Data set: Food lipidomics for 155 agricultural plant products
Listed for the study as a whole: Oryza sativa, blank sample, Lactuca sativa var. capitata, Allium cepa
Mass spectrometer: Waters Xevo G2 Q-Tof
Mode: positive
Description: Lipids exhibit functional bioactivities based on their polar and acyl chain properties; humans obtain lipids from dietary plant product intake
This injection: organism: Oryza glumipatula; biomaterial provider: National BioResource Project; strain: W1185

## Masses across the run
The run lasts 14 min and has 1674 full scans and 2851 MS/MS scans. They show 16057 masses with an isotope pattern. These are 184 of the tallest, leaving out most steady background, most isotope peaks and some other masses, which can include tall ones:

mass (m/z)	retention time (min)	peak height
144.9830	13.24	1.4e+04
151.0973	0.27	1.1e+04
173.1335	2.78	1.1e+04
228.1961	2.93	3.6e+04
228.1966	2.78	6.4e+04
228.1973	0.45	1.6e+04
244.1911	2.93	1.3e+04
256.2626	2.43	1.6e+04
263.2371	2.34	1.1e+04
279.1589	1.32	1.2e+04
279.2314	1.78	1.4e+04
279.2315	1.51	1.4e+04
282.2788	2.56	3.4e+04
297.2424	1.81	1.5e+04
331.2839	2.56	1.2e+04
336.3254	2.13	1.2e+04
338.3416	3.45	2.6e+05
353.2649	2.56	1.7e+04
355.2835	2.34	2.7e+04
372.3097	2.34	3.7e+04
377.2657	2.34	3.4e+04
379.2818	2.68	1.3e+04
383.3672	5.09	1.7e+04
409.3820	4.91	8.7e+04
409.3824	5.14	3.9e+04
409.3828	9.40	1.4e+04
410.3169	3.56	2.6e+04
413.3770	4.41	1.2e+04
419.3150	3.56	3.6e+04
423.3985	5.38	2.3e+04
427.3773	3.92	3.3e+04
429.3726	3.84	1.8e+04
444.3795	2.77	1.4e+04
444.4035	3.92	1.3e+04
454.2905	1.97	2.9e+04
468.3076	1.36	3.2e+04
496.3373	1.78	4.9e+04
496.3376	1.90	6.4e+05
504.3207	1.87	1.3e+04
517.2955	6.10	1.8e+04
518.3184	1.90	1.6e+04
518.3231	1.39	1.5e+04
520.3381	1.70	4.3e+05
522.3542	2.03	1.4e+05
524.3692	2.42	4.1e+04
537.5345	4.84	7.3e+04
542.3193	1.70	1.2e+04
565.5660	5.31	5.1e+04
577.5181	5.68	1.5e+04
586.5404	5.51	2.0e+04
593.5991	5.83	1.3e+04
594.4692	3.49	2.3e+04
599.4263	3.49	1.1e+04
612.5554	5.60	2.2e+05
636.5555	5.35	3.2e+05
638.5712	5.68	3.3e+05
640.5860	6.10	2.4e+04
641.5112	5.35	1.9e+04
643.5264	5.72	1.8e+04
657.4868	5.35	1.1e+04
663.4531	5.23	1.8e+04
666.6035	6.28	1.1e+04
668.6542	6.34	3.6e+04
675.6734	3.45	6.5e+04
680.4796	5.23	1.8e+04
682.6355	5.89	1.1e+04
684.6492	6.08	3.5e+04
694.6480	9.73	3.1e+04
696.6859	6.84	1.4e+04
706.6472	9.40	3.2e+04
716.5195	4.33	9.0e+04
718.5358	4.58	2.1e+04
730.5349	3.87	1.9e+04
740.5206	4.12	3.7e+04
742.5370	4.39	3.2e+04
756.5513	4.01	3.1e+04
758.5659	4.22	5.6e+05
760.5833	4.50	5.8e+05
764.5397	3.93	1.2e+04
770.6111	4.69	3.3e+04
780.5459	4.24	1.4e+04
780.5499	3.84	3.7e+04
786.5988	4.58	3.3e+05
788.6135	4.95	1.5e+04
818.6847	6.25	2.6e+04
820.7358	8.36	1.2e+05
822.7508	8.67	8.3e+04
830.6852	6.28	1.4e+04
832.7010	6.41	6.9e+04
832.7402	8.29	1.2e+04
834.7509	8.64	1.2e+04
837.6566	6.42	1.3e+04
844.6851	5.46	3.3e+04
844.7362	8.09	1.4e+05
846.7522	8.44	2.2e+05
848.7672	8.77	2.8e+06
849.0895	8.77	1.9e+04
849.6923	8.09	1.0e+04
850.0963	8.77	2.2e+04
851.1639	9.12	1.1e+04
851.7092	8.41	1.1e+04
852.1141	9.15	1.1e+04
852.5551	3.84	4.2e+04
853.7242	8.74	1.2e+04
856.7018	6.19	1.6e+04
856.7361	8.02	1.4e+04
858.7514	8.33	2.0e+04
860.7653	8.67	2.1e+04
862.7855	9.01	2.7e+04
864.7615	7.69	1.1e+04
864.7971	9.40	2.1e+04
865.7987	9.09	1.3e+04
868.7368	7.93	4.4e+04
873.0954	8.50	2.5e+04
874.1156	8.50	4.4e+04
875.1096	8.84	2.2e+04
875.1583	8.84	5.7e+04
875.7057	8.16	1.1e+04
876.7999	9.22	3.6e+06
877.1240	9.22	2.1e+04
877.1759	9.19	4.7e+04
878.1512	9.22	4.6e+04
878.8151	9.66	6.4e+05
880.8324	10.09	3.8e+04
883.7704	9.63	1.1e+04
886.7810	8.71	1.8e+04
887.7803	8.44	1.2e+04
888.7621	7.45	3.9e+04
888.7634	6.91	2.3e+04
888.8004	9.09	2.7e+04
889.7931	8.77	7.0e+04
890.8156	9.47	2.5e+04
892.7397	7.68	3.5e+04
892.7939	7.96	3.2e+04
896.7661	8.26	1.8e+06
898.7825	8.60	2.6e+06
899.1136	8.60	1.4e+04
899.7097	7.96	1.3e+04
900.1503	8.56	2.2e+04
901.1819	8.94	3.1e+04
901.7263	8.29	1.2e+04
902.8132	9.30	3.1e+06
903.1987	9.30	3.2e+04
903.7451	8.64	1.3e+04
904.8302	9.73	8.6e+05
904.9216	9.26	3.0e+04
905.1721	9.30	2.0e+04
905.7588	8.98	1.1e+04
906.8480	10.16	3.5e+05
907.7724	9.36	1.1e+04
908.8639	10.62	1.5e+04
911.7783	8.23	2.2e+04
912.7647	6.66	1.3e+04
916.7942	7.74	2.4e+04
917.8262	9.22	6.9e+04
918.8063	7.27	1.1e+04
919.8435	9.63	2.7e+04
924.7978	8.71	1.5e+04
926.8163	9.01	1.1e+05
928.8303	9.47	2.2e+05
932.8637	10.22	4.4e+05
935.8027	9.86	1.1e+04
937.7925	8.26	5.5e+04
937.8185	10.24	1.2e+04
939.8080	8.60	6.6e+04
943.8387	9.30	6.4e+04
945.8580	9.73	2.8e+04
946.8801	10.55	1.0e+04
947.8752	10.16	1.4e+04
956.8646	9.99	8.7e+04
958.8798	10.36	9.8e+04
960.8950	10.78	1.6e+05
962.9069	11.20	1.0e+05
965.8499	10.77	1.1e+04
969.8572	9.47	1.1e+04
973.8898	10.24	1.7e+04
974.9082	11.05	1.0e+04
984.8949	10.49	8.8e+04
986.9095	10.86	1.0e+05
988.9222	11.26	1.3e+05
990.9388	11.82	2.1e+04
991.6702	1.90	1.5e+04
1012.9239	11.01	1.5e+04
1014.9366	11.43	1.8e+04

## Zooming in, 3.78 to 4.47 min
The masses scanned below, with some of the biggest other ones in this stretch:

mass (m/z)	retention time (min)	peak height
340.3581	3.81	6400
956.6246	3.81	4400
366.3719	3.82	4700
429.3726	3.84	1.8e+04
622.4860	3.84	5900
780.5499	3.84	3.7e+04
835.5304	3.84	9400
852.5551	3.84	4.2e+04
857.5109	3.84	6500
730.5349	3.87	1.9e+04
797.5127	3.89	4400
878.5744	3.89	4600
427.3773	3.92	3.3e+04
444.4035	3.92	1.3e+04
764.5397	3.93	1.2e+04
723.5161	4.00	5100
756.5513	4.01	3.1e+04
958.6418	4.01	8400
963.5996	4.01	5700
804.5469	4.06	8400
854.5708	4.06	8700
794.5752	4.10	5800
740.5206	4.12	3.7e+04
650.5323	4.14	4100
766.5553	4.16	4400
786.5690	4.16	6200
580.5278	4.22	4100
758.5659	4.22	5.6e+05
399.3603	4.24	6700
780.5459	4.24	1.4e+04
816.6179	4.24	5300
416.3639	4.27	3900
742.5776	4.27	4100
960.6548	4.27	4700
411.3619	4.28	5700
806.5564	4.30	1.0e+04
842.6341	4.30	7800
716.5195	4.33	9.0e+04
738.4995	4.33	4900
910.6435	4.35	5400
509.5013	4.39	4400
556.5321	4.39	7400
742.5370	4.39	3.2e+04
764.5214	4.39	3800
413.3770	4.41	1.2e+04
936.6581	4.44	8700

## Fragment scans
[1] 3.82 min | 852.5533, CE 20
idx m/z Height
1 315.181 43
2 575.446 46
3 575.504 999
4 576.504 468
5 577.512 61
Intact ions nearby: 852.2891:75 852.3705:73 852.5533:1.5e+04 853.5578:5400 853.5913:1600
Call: Assigned product ions: 575.504 C37H67O4+, 575.446 C32H64O6P+, 315.181 C16H27O6+. PI 34:2, C43H79O13P, [M+NH4]+; phosphatidylinositol by its class-specific fragments.

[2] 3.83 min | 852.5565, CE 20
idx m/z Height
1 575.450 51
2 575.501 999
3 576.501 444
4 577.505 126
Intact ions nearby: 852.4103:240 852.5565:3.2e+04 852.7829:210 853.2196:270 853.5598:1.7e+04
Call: Fragment formulas: 575.501 C37H67O4+, 575.450 C32H63O8+. Tentative composition C43H83NO13P+. Confidence 0.85.

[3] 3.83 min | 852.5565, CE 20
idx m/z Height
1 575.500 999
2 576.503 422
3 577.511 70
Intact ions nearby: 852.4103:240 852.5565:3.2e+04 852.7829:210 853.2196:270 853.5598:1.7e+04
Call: Fragments are those of a phosphatidylinositol. Mass fits PI 34:2, C43H79O13P, as [M+NH4]+. Sum composition; the individual chains are not resolved.

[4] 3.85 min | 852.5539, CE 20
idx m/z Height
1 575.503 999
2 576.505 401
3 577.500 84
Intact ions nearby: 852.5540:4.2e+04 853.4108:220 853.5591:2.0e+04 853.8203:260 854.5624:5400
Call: phosphatidylinositol; PI 34:2; C43H79O13P; [M+NH4]+.

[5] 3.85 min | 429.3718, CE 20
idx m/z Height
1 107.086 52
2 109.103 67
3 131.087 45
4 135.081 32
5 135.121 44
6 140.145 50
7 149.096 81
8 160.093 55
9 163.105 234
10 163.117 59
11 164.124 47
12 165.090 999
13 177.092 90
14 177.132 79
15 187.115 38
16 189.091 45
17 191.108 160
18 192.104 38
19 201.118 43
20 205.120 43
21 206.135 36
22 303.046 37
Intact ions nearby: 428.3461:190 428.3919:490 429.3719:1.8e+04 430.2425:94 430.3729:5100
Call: Fragment formulas: 191.108 C12H15O2+, 177.092 C11H13O2+, 165.090 C10H13O2+. Ion formula C29H49O2+; adduct and structure open. Confidence 0.95.

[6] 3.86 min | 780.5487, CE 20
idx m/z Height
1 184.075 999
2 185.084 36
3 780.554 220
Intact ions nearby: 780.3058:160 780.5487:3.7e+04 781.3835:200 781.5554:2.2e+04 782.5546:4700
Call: Lipid: PC 36:5 (C44H78NO8P, [M+H]+).

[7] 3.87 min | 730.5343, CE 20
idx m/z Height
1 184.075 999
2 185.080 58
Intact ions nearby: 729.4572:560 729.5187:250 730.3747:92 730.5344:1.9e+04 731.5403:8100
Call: Fragments are those of a phosphatidylcholine. Mass fits PC 32:2, C40H76NO8P, as [M+H]+. Sum composition; the individual chains are not resolved.

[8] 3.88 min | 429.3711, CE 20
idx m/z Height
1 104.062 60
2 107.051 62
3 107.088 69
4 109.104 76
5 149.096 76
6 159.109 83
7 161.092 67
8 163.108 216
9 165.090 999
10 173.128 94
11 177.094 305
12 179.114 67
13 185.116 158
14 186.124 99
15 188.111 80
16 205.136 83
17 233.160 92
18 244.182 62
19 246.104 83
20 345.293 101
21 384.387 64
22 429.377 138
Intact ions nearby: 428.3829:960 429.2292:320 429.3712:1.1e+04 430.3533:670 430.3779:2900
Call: Assigned ions: 165.090 C10H13O2+, 149.096 C10H13O+. Ion formula C29H49O2+; adduct and structure open. Confidence 0.94.

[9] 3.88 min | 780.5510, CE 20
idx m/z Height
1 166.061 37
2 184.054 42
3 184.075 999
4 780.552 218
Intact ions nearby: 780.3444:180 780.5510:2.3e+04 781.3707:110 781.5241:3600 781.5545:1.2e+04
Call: Fragments are those of a phosphatidylcholine. Mass fits PC 36:5, C44H78NO8P, as [M+H]+.

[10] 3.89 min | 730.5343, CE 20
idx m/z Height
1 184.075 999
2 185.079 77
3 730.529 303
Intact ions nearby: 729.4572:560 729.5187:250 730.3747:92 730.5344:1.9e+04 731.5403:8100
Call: [M+H]+ of PC 32:2, C40H76NO8P (rule-based lipid annotation).

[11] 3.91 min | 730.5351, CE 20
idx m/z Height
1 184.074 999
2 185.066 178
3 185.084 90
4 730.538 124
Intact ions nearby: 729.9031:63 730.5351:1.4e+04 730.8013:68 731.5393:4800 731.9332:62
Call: PC 32:2, C40H76NO8P, [M+H]+; phosphatidylcholine by its class-specific fragments.

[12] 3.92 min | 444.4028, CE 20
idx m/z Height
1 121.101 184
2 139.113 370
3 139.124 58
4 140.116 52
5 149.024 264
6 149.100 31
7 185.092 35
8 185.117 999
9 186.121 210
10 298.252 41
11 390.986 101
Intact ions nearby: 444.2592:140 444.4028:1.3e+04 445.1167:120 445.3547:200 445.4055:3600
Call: Fragments: 185.117 C10H17O3+, 139.113 C9H15O+, 121.101 C9H13+. Ion C26H54NO4+, likely [M+NH4]+ of C26H50O4; structure open. Confidence 0.96. Class: Fatty Acyls.

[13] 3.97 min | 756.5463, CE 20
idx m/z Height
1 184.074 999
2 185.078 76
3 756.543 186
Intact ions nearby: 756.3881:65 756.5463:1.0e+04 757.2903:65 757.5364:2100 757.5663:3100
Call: Ion C42H79NO8P+, likely [M+H]+ of C42H78NO8P; structure open. Confidence 0.98. Class: Glycerophospholipids.

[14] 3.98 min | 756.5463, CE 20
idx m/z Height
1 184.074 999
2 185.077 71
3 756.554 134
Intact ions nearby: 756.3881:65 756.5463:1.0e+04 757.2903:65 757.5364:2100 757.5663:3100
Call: Ion C42H79NO8P+, likely [M+H]+ of C42H78NO8P; structure open. Confidence 0.98. Class: Glycerophospholipids.

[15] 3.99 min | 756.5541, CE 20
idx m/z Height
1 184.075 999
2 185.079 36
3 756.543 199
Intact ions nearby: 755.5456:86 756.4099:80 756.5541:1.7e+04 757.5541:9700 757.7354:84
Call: Ion C42H79NO8P+, likely [M+H]+ of C42H78NO8P; structure open. Confidence 0.93. Class: Glycerophospholipids.

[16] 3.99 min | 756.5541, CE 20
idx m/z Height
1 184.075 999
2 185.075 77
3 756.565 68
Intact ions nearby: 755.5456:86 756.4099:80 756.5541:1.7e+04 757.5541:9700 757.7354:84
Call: Ion C42H79NO8P+, likely [M+H]+ of C42H78NO8P; structure open. Confidence 0.98. Class: Glycerophospholipids.

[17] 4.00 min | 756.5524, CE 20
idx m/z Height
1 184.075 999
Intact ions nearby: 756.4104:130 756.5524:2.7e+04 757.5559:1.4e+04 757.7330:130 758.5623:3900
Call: Ion C42H79NO8P+, likely [M+H]+ of C42H78NO8P; structure open. Confidence 0.98. Class: Glycerophospholipids.

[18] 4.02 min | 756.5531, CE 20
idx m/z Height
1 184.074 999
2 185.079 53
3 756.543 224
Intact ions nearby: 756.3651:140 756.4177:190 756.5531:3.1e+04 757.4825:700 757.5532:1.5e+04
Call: Ion C42H79NO8P+, likely [M+H]+ of C42H78NO8P; structure open. Confidence 0.98. Class: Glycerophospholipids.

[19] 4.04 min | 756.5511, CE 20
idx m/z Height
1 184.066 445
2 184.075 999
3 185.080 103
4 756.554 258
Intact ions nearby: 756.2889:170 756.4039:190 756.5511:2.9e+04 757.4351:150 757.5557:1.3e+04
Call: [M+H]+ of PC 34:3, C42H78NO8P (rule-based lipid annotation).

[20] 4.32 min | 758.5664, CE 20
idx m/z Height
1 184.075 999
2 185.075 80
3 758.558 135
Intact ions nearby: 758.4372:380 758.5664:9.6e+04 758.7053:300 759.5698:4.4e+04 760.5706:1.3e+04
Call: Ion C42H81NO8P+, likely [M+H]+ of C42H80NO8P; structure open. Confidence 0.92. Class: Glycerophospholipids.

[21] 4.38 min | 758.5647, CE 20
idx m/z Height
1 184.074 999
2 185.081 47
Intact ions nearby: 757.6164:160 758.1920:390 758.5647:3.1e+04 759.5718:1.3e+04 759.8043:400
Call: [M+H]+ of PC 34:2, C42H80NO8P (rule-based lipid annotation).

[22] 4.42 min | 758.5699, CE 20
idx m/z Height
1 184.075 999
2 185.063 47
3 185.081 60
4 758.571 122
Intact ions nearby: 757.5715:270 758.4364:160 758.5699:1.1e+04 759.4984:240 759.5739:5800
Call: [M+H]+ of PC 34:2, C42H80NO8P (rule-based lipid annotation).

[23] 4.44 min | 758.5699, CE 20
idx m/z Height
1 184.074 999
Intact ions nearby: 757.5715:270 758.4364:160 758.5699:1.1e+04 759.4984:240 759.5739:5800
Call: Ion C42H81NO8P+, likely [M+H]+ of C42H80NO8P; structure open. Confidence 0.94. Class: Glycerophospholipids.

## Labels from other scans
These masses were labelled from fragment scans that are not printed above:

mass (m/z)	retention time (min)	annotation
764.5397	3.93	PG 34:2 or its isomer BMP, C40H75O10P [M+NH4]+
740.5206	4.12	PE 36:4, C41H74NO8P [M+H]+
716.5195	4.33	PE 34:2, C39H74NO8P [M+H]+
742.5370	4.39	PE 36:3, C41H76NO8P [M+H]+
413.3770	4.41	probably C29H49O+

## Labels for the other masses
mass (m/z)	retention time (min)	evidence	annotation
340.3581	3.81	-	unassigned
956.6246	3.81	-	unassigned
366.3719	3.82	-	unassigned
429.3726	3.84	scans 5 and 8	C29H49O2+
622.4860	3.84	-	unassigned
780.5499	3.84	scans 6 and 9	PC 36:5, C44H78NO8P [M+H]+
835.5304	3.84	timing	probably [M+H]+ of the molecule that gives 852.5551 (PI 34:2)
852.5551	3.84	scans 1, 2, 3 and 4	PI 34:2, C43H79O13P [M+NH4]+
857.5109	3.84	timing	probably [M+Na]+ of the molecule that gives 852.5551 (PI 34:2)
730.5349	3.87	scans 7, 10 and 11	PC 32:2, C40H76NO8P [M+H]+
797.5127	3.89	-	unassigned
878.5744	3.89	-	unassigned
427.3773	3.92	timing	probably [M+H]+ of the molecule that gives 444.4035 (C26H50O4)
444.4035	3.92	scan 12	probably C26H50O4 [M+NH4]+
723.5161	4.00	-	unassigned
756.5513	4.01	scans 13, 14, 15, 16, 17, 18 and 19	PC 34:3, C42H78NO8P [M+H]+
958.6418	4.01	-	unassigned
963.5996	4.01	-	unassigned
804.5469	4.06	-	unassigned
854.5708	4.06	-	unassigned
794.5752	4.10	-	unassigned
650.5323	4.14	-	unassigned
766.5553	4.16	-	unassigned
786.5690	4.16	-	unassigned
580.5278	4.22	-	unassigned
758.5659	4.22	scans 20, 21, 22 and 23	PC 34:2, C42H80NO8P [M+H]+
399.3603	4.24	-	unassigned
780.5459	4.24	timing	probably [M+Na]+ of the molecule that gives 758.5659 (PC 34:2)
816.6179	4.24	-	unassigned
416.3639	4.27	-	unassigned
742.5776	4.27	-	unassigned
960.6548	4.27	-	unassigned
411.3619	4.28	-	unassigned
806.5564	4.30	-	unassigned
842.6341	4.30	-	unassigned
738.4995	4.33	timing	probably [M+Na]+ of the molecule that gives 716.5195 (PE 34:2)
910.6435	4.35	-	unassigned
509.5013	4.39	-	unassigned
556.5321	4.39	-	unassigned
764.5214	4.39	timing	probably [M+Na]+ of the molecule that gives 742.5370 (PE 36:3)
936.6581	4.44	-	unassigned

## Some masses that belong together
- At 3.84 min, 3 masses probably come from one molecule, PI 34:2 (C43H79O13P): 852.5551 [M+NH4]+, 835.5304 [M+H]+ and 857.5109 [M+Na]+.
- At 3.92 min, 2 masses probably come from one molecule, C26H50O4: 444.4035 [M+NH4]+ and 427.3773 [M+H]+.
- At 4.22 min, 2 masses probably come from one molecule, PC 34:2 (C42H80NO8P): 758.5659 [M+H]+ and 780.5459 [M+Na]+.
- At 4.33 min, 2 masses probably come from one molecule, PE 34:2 (C39H74NO8P): 716.5195 [M+H]+ and 738.4995 [M+Na]+.
- At 4.39 min, 2 masses probably come from one molecule, PE 36:3 (C41H76NO8P): 742.5370 [M+H]+ and 764.5214 [M+Na]+.